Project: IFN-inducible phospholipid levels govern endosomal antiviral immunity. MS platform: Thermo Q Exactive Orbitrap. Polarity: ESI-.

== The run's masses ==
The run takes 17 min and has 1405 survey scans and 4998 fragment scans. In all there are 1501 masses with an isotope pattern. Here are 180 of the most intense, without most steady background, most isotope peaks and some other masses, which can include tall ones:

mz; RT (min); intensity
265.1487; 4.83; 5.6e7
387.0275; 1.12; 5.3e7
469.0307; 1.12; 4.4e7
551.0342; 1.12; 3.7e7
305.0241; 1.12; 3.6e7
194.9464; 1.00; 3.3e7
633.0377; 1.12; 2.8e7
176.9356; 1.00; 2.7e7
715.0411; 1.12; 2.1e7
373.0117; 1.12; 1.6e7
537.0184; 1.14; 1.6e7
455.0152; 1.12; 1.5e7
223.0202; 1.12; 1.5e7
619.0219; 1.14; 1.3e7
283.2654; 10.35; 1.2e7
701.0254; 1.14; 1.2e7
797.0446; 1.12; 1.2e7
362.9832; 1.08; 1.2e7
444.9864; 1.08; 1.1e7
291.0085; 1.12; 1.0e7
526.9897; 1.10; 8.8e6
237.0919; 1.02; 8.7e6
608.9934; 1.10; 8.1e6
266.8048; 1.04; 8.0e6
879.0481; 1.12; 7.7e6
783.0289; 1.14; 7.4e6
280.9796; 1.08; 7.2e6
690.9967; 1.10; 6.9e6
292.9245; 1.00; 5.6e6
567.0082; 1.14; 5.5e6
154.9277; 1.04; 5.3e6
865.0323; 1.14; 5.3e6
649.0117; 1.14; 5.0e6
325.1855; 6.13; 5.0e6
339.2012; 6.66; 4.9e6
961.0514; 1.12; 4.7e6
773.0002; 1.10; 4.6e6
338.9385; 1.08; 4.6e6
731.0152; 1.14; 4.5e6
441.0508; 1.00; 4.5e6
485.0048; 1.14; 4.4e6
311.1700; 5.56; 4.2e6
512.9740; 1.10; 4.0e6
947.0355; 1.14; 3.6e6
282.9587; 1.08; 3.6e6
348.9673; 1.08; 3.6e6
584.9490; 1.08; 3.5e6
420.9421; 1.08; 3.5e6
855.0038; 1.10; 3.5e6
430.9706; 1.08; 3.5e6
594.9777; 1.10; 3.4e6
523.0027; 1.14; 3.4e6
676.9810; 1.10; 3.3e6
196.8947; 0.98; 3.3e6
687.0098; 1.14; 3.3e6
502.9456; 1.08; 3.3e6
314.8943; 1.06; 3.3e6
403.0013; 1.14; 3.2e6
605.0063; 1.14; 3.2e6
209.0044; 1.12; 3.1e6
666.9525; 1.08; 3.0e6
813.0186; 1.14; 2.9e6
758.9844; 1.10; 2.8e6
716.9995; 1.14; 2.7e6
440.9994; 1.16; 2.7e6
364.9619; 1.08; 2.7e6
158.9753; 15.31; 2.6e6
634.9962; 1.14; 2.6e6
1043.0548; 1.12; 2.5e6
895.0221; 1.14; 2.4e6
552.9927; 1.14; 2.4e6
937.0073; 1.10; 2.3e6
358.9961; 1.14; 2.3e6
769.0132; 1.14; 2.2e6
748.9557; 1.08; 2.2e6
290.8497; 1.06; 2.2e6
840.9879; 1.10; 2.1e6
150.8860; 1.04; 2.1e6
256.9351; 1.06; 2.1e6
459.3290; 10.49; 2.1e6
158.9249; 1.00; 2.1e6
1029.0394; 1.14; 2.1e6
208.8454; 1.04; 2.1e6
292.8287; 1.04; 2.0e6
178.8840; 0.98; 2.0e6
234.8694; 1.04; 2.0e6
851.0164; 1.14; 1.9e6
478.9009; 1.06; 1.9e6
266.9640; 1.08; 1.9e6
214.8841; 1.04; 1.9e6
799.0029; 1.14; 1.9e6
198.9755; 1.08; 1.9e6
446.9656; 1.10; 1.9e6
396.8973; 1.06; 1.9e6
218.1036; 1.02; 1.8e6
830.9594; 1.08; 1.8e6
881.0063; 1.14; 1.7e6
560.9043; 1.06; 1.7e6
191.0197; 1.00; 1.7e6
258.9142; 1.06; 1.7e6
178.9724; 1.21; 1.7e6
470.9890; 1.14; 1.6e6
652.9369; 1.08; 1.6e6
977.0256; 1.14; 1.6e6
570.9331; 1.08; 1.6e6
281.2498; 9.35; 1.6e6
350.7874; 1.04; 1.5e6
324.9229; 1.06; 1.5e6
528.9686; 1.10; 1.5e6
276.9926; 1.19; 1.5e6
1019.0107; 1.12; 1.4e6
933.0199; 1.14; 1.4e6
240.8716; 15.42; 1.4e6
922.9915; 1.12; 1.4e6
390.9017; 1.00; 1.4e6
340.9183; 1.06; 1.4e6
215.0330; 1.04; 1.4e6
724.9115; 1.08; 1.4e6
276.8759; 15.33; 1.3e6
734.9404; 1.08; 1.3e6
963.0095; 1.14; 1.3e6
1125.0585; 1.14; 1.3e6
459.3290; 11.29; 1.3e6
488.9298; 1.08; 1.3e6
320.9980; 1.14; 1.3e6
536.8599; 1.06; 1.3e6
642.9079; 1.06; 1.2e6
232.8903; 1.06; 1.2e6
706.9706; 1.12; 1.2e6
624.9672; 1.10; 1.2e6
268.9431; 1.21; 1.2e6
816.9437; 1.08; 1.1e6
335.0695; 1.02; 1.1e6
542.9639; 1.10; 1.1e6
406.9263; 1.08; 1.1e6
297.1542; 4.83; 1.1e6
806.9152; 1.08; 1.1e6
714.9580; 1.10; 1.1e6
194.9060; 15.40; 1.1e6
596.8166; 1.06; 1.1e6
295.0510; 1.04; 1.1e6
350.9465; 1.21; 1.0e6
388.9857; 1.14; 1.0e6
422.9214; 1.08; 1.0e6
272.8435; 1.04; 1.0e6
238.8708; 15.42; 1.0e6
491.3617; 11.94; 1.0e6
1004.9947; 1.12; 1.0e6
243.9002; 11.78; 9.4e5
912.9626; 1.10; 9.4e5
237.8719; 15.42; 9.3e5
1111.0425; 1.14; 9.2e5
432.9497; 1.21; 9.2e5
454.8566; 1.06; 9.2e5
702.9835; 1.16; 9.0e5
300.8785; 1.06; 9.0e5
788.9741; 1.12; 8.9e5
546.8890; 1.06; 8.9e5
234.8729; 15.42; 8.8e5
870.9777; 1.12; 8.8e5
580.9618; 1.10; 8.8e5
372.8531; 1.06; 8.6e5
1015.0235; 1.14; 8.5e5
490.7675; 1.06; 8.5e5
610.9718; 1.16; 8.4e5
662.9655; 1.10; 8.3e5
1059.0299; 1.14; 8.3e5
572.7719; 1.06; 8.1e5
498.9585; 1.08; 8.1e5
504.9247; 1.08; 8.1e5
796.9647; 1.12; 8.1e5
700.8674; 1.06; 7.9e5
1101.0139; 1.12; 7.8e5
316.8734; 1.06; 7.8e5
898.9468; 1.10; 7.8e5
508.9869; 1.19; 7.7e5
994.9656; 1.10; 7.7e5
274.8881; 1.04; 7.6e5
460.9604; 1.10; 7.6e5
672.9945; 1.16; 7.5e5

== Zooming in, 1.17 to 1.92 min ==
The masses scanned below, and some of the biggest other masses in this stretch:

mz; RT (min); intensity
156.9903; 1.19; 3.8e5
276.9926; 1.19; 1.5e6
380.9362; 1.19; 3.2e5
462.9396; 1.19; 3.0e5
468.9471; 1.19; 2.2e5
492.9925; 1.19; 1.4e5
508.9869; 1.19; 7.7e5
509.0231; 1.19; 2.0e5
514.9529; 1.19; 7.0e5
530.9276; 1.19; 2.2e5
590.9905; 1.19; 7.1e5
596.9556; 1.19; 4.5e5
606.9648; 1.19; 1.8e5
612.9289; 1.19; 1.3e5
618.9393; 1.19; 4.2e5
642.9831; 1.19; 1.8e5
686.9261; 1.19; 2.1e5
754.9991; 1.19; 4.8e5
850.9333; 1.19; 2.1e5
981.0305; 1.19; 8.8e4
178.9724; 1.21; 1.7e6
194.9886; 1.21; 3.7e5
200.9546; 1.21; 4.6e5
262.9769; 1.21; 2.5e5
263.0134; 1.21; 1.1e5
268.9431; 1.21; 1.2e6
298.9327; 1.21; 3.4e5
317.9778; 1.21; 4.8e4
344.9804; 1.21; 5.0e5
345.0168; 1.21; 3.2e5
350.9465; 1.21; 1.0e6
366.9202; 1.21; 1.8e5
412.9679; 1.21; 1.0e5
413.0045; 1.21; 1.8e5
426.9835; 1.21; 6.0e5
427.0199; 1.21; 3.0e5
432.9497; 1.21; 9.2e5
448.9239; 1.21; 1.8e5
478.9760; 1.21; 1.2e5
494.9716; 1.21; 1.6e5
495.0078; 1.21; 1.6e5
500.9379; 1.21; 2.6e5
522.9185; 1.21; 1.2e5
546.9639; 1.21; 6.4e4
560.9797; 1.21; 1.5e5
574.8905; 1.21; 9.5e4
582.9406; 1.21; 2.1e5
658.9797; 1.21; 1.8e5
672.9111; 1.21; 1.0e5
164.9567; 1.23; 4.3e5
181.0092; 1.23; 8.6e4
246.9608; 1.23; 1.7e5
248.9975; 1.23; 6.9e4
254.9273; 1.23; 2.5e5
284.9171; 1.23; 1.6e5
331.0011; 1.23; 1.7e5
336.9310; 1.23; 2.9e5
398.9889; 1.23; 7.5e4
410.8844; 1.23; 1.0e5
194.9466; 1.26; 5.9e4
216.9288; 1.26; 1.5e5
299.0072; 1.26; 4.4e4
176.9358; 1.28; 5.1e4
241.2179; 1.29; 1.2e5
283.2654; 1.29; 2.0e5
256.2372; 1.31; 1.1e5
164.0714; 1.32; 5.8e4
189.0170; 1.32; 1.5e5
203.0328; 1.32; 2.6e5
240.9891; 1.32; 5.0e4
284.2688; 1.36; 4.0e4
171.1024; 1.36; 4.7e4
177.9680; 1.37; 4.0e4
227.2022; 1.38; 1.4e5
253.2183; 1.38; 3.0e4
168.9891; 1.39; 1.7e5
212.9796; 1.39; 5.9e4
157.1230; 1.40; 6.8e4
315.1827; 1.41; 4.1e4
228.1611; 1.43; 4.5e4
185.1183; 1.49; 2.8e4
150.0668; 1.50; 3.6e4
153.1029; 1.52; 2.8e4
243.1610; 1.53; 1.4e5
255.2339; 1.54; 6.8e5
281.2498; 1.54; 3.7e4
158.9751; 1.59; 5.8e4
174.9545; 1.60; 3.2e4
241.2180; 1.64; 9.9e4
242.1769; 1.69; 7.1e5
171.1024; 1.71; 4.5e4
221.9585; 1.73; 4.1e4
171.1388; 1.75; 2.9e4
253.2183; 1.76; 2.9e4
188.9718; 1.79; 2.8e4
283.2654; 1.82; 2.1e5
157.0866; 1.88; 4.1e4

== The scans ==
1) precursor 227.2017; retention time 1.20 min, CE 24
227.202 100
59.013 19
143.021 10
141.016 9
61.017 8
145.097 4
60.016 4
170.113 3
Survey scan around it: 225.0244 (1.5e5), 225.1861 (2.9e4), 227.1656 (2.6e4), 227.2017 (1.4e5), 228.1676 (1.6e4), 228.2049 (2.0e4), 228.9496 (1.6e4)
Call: Best ion formula, uncertain: C14H27O2-.

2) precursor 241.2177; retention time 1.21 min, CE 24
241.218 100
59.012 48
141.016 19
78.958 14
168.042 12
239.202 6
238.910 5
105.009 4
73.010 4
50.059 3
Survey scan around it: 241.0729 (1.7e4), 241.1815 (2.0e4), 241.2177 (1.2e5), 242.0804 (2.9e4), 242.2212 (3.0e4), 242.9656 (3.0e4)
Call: Ion C15H29O2-, likely [M-H]- of C15H30O2; structure open.

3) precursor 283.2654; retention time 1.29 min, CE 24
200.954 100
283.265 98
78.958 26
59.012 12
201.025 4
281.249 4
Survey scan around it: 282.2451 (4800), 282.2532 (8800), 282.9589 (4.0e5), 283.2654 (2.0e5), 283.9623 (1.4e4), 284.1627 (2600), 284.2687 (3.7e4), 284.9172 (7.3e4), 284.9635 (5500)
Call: Ion C18H35O2-, likely [M-H]- of C18H36O2; structure open. Some main peaks are unassigned, so the spectrum may be mixed. The spectrum may be mixed.

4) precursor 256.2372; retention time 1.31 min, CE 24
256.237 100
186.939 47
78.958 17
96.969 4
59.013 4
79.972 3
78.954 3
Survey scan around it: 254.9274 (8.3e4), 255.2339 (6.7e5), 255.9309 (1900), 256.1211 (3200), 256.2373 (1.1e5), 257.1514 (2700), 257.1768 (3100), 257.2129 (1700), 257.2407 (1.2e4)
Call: Best ion formula, uncertain: C16H31O2-. The selected precursor is its M+1 isotope peak.

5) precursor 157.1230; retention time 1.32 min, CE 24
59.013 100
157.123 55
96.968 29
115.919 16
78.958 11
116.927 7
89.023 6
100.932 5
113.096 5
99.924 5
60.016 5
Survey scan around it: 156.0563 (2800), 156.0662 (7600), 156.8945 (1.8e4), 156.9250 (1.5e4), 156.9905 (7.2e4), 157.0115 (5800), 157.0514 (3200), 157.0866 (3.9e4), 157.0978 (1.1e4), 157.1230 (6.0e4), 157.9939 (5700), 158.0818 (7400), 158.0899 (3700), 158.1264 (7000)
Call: Ranked ion formulas (unconfirmed): C9H17O2- 0.39. The spectrum may be mixed.

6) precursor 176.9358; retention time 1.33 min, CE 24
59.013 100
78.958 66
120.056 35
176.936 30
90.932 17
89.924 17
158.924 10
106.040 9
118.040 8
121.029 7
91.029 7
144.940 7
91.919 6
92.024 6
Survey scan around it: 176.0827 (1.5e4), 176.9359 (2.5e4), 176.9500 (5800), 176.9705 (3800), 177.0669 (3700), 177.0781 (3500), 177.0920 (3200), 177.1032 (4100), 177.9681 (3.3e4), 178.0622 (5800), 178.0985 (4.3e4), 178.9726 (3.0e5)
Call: Unknown. The spectrum may be mixed.

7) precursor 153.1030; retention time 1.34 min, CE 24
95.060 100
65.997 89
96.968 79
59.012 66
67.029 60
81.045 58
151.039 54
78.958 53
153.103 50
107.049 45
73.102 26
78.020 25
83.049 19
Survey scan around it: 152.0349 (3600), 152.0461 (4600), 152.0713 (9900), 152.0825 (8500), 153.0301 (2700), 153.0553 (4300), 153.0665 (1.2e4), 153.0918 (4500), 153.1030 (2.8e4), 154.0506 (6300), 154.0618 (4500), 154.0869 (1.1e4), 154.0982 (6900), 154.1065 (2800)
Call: Unassigned.

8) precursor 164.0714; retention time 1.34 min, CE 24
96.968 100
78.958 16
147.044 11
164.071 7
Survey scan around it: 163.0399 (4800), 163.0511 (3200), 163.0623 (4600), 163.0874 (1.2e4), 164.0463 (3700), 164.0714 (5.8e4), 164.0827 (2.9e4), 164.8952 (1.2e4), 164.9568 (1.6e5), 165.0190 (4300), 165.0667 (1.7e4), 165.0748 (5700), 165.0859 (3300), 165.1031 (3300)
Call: Composition C9H10NO2-; not identified further. A better scan would help confirm this. Some main peaks are unassigned, so the spectrum may be mixed.

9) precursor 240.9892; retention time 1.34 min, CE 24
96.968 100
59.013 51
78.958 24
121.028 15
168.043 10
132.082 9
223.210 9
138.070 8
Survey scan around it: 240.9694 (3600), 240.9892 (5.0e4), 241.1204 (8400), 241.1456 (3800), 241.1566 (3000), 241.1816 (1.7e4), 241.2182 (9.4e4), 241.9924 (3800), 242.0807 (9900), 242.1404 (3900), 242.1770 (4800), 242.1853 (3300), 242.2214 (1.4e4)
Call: Unknown. The spectrum may be mixed.

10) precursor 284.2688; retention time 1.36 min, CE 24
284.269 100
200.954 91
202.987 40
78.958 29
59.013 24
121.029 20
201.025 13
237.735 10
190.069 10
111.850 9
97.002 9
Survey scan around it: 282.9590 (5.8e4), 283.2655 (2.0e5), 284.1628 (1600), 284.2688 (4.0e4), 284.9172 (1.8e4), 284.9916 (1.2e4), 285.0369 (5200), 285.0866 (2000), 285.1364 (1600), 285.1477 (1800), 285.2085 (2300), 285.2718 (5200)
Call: Best ion formula, uncertain: C18H35O2-. The selected precursor is its M+1 isotope peak.

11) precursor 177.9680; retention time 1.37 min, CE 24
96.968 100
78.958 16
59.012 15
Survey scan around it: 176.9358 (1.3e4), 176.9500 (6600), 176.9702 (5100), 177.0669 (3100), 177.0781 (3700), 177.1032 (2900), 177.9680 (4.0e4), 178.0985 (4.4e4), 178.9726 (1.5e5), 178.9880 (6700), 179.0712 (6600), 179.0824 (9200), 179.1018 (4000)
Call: Likely inorganic or metal-containing ion. Estimated probability 0.80. The spectrum may be mixed.

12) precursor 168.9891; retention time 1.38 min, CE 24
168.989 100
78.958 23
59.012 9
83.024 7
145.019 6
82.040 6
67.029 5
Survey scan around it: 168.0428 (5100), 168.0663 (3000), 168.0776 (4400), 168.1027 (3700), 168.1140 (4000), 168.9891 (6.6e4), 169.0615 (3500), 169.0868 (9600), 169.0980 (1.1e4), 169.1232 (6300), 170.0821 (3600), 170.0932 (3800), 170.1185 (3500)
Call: No confident match or formula.

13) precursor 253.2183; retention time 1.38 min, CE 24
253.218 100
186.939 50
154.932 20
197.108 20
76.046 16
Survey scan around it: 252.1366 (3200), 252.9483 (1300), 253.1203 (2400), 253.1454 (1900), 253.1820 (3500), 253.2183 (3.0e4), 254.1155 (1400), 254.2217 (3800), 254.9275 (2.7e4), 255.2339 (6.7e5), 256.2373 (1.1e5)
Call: Best ion formula, uncertain: C16H29O2-. A better scan would help confirm this.

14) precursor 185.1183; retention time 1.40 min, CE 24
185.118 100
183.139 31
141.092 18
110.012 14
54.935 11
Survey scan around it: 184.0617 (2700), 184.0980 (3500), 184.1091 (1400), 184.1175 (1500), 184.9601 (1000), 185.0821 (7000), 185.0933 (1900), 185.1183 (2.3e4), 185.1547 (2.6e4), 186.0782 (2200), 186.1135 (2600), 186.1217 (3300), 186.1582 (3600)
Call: Best ion formula, uncertain: C10H17O3-. The spectrum may be mixed.

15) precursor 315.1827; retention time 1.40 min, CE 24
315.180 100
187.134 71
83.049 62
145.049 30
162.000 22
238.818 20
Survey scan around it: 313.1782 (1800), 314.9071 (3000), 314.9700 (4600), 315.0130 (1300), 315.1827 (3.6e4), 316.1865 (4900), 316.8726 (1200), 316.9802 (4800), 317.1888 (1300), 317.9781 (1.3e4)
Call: Best ion formula, uncertain: C16H27O6-. A better scan would help confirm this.

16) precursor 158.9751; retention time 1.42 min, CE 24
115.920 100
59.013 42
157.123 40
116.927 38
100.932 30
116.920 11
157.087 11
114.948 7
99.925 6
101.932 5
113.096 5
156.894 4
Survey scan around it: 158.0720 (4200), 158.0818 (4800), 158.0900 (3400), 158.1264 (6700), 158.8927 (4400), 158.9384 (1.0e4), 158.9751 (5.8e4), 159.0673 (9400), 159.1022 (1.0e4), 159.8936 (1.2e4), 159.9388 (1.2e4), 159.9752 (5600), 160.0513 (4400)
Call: Likely inorganic or metal-containing ion. Estimated probability 0.80.

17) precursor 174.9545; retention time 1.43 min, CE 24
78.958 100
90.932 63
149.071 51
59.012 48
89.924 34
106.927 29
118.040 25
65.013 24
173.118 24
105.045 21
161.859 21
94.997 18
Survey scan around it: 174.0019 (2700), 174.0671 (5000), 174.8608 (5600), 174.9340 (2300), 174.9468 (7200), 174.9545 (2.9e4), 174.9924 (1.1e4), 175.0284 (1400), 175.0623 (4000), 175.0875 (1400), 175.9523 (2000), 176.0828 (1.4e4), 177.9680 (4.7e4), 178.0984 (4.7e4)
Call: Likely inorganic or metal-containing ion. Estimated probability 0.80. The spectrum may be mixed.

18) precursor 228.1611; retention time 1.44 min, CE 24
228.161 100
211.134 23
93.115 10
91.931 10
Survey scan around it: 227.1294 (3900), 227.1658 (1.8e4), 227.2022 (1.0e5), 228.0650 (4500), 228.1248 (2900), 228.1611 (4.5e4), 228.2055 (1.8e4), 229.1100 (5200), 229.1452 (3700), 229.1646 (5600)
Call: Best ion formula, uncertain: C12H22NO3-. Estimated probability 0.76. Class: Carboxylic acids and derivatives.
Peaks:
  228.161 C12H22NO3- precursor
  211.134 C12H19O3- (loss of NH3)

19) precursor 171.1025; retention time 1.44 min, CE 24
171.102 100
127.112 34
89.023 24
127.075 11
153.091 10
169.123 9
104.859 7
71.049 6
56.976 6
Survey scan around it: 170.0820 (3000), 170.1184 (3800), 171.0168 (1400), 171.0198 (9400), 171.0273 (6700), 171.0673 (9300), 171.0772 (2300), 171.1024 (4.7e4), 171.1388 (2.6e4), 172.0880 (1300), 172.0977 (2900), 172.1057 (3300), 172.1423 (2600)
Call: Composition C9H15O3-; not identified further. Estimated probability 0.91.
Peaks:
  171.102 C9H15O3- precursor
  153.091 C9H13O2- (loss of H2O)
  127.112 C8H15O- (loss of CO2)
  127.075 C7H11O2- (loss of C2H4O)
  89.023 C3H5O3- (loss of C6H10)

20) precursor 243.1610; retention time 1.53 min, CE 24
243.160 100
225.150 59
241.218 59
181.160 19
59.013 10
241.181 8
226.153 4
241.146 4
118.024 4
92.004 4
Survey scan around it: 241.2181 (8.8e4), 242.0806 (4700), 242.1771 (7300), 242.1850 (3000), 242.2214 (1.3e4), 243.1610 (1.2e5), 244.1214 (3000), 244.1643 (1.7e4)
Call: Ion C13H23O4-, likely [M-H]- of C13H24O4; structure open. Estimated probability 0.96. Class: Fatty Acyls.
Ranked candidates for C13H24O4 [M-H]-:
  Brassylic acid, O=C(O)CCCCCCCCCCCC(=O)O: 0.26
  2-propan-2-yldecanedioic acid, CC(C)C(CCCCCCCC(=O)O)C(=O)O: 0.06
  other: 0.68
Peaks:
  243.160 C13H23O4- precursor
  225.150 C13H21O3- (loss of H2O)
  181.160 C12H21O- (loss of CH2O3)
  59.013 C2H3O2- (loss of C11H20O2)

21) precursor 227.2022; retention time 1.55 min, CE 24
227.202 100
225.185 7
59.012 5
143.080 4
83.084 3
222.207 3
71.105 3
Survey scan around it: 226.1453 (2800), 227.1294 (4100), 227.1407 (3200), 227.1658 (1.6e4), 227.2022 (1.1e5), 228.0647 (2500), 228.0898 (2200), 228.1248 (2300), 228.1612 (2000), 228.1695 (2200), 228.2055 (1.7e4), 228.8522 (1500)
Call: Best ion formula, uncertain: C14H27O2-.

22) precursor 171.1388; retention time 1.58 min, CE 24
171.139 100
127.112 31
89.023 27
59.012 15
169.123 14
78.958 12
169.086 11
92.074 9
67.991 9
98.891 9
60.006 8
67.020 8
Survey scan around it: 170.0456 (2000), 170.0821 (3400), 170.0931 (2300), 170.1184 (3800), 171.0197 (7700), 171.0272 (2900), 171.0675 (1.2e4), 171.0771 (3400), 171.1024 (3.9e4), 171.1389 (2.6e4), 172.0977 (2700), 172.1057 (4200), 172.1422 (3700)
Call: Not annotated. The spectrum may be mixed.

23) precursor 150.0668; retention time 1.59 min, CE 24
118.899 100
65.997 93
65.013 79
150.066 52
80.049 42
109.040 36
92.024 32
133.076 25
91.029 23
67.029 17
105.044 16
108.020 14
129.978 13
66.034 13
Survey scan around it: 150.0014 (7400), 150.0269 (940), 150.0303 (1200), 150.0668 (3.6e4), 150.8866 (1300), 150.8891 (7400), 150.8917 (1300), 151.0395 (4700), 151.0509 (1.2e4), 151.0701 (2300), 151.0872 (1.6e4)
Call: Precursor loses C3H6 to 108.020, CH3NO to 105.044.

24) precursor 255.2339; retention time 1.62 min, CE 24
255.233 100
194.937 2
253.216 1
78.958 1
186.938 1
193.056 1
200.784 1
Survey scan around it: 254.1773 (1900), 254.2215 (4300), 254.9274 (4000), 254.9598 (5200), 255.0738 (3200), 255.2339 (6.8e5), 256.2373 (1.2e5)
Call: Ion C16H31O2-, likely [M-H]- of C16H32O2; structure open.

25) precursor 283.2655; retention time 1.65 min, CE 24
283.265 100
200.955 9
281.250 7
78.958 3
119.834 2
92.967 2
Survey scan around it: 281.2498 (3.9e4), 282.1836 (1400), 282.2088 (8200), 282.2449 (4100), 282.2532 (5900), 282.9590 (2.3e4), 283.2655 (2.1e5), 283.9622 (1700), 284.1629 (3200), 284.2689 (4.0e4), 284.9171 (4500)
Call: Best ion formula, uncertain: C18H35O2-.

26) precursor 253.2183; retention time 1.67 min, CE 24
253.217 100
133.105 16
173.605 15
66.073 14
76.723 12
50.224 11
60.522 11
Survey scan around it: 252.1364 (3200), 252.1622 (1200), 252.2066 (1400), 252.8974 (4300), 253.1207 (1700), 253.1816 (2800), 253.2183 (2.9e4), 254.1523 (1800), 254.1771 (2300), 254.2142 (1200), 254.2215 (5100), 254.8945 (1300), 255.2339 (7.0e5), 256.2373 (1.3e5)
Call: Composition C16H29O2-; not identified further. A better scan would help confirm this.

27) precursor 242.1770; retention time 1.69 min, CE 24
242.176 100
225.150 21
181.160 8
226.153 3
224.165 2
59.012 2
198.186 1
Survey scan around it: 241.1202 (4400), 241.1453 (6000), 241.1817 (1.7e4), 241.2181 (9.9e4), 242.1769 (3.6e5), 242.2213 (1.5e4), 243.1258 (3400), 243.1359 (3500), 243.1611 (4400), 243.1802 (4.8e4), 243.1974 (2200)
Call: Ion C13H24NO3-, likely [M-H]- of C13H25NO3; structure open. Estimated probability 0.99. Class: Fatty Acyls.
Ranked candidates for C13H25NO3 [M-H]-:
  13-amino-13-oxotridecanoic acid, NC(=O)CCCCCCCCCCCC(=O)O (in silico): 0.17
  other: 0.83
Peaks:
  242.176 C13H24NO3- precursor
  225.150 C13H21O3- (loss of NH3)
  224.165 C13H22NO2- (loss of H2O)
  198.186 C12H24NO- (loss of CO2)
  181.160 C12H21O- (loss of CH3NO2)
  59.012 C2H3O2- (loss of C11H21NO)

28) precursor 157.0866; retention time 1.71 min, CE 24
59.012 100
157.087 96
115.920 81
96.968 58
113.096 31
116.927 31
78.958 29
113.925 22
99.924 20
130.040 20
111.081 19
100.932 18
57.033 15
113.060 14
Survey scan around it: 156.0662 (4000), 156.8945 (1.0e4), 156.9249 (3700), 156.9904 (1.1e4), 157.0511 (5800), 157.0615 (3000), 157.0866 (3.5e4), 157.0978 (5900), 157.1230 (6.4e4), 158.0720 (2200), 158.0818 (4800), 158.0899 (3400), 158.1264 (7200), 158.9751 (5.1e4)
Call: Precursor loses CO2 to 113.096. The spectrum may be mixed.

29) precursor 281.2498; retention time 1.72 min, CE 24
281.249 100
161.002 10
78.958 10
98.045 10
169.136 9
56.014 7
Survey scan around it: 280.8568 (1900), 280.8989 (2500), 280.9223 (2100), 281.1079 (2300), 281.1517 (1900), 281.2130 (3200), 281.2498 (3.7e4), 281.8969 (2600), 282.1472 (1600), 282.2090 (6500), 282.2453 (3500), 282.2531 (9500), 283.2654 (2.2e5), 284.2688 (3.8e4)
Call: Best ion formula, uncertain: C18H33O2-. A better scan would help confirm this.

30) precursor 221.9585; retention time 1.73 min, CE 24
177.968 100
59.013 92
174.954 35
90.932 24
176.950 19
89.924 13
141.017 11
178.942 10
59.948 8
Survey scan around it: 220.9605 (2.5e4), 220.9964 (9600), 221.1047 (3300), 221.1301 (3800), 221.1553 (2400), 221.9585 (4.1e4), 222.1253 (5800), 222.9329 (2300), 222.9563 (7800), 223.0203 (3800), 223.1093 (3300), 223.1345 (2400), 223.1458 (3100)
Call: Likely inorganic or metal-containing ion. Estimated probability 0.80.

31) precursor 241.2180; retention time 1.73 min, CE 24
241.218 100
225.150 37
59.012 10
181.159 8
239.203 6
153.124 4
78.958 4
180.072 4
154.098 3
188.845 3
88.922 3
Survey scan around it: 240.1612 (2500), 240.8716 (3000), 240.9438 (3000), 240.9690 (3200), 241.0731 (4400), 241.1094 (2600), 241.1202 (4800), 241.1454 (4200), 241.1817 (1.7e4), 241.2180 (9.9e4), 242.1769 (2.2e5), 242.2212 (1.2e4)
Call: Composition C15H29O2-; not identified further. A better scan would help confirm this.

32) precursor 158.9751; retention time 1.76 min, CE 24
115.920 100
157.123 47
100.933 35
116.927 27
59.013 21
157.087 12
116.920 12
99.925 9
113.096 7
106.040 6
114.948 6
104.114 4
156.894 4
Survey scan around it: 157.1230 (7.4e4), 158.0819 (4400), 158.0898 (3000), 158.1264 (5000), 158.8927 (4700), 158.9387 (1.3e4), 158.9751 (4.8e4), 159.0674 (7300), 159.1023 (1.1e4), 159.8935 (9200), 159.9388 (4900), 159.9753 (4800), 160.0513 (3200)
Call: Likely inorganic or metal-containing ion. Estimated probability 0.80.

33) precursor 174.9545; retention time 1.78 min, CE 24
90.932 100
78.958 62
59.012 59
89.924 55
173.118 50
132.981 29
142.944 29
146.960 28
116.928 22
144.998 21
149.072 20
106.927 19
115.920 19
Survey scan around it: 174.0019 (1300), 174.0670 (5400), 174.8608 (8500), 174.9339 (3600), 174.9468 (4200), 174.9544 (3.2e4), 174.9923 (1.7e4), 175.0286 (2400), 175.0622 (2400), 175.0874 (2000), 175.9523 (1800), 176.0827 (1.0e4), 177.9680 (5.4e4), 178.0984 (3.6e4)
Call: Likely inorganic or metal-containing ion. Estimated probability 0.80. The spectrum may be mixed.

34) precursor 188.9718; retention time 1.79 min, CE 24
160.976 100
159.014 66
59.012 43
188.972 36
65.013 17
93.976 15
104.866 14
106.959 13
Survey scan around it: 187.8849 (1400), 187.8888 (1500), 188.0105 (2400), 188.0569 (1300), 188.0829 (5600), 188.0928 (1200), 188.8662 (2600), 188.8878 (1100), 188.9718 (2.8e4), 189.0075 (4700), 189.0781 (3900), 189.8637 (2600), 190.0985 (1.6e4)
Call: Precursor loses CO to 160.976.

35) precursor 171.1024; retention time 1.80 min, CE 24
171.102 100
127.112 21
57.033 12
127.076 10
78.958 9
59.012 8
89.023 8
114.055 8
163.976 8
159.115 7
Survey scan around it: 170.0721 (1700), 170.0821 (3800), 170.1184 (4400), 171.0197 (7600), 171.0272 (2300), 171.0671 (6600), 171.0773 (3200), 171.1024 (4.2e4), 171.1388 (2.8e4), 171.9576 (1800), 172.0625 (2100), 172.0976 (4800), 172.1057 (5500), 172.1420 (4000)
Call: Best ion formula, uncertain: C9H15O3-. Estimated probability 0.66. The spectrum may be mixed.
Peaks:
  171.102 C9H15O3- precursor
  127.112 C8H15O- (loss of CO2)
  127.076 C7H11O2- (loss of C2H4O)
  89.023 C3H5O3- (loss of C6H10)
  57.033 C3H5O- (loss of C6H10O2)

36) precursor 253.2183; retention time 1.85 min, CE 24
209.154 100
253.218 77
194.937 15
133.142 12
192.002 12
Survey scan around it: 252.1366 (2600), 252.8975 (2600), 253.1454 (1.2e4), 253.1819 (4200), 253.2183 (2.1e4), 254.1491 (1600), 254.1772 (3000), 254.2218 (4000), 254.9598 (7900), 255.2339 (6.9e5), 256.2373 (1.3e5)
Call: Composition C16H29O2-; not identified further. Estimated probability 0.99.
Peaks:
  253.218 C16H29O2- precursor
  209.154 C13H21O2- (loss of C3H8)

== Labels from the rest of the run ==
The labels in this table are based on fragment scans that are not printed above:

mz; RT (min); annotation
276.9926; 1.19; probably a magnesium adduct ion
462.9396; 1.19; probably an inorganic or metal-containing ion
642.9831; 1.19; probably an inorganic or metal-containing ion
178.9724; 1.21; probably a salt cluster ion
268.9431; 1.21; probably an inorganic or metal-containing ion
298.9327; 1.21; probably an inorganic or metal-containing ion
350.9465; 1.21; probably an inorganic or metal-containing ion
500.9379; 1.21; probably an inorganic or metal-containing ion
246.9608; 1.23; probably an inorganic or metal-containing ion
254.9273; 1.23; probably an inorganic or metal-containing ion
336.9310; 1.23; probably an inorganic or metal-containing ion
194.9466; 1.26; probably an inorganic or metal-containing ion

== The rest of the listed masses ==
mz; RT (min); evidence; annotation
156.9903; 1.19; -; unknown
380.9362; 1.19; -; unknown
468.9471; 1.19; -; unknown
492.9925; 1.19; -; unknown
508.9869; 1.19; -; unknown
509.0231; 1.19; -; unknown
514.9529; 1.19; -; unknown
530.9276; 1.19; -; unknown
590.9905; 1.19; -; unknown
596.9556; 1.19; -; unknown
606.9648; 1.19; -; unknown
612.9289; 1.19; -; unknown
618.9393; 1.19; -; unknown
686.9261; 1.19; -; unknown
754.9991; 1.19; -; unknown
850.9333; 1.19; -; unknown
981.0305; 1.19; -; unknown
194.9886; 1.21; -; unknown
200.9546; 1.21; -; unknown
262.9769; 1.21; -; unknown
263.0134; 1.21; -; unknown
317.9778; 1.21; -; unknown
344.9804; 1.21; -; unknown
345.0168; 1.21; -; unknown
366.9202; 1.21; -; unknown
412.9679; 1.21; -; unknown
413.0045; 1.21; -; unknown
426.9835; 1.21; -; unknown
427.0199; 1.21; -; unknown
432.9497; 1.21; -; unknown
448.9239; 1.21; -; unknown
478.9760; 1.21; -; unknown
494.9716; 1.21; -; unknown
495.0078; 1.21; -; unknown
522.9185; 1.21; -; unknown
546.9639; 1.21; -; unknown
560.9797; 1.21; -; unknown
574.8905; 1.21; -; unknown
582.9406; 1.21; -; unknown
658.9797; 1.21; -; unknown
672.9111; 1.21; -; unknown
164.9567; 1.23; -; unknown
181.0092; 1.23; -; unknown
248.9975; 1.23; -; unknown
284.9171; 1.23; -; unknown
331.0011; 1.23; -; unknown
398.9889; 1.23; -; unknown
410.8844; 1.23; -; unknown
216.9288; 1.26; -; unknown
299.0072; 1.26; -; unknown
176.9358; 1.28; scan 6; unknown
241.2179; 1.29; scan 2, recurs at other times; probably C15H30O2 [M-H]- (perhaps background, or a peak's tail)
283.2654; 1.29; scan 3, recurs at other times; probably C18H36O2 [M-H]- (the spectrum may be mixed) (perhaps background, or a peak's tail)
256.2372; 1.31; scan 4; perhaps an isotope peak of C16H31O2-
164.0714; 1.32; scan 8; probably C9H10NO2- (the spectrum may be mixed)
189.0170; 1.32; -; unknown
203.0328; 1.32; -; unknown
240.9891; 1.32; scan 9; unknown
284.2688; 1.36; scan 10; perhaps an isotope peak of C18H35O2-
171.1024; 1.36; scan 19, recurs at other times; C9H15O3- (perhaps background, or a peak's tail)
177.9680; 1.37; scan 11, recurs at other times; probably an inorganic or metal-containing ion (perhaps background, or a peak's tail)
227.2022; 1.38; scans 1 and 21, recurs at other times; tentatively C14H27O2- (perhaps background, or a peak's tail)
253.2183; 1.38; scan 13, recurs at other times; tentatively C16H29O2- (perhaps background, or a peak's tail)
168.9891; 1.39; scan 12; unknown
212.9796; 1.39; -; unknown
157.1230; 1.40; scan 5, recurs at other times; unknown (perhaps background, or a peak's tail)
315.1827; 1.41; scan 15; tentatively C16H27O6-
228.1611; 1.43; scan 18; tentatively C12H22NO3-
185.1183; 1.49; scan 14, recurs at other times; tentatively C10H17O3- (the spectrum may be mixed) (perhaps background, or a peak's tail)
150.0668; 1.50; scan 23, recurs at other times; unknown (perhaps background, or a peak's tail)
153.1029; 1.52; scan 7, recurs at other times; unknown (perhaps background, or a peak's tail)
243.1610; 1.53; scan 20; probably C13H24O4 [M-H]-
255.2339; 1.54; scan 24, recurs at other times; probably C16H32O2 [M-H]- (perhaps background, or a peak's tail)
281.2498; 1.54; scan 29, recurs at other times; tentatively C18H33O2- (perhaps background, or a peak's tail)
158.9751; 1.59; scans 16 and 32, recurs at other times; probably an inorganic or metal-containing ion (perhaps background, or a peak's tail)
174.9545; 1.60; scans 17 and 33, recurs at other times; probably an inorganic or metal-containing ion (perhaps background, or a peak's tail)
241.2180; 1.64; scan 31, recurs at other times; probably C15H29O2- (perhaps background, or a peak's tail)
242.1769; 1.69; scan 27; probably C13H25NO3 [M-H]-
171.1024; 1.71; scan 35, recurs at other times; tentatively C9H15O3- (the spectrum may be mixed) (perhaps background, or a peak's tail)
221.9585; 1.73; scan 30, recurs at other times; probably an inorganic or metal-containing ion (perhaps background, or a peak's tail)
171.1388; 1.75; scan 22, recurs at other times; unknown (perhaps background, or a peak's tail)
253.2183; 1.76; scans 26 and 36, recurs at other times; probably C16H29O2- (perhaps background, or a peak's tail)
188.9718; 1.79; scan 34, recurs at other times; unknown (perhaps background, or a peak's tail)
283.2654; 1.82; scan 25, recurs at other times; tentatively C18H35O2- (perhaps background, or a peak's tail)
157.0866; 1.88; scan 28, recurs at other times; unknown (perhaps background, or a peak's tail)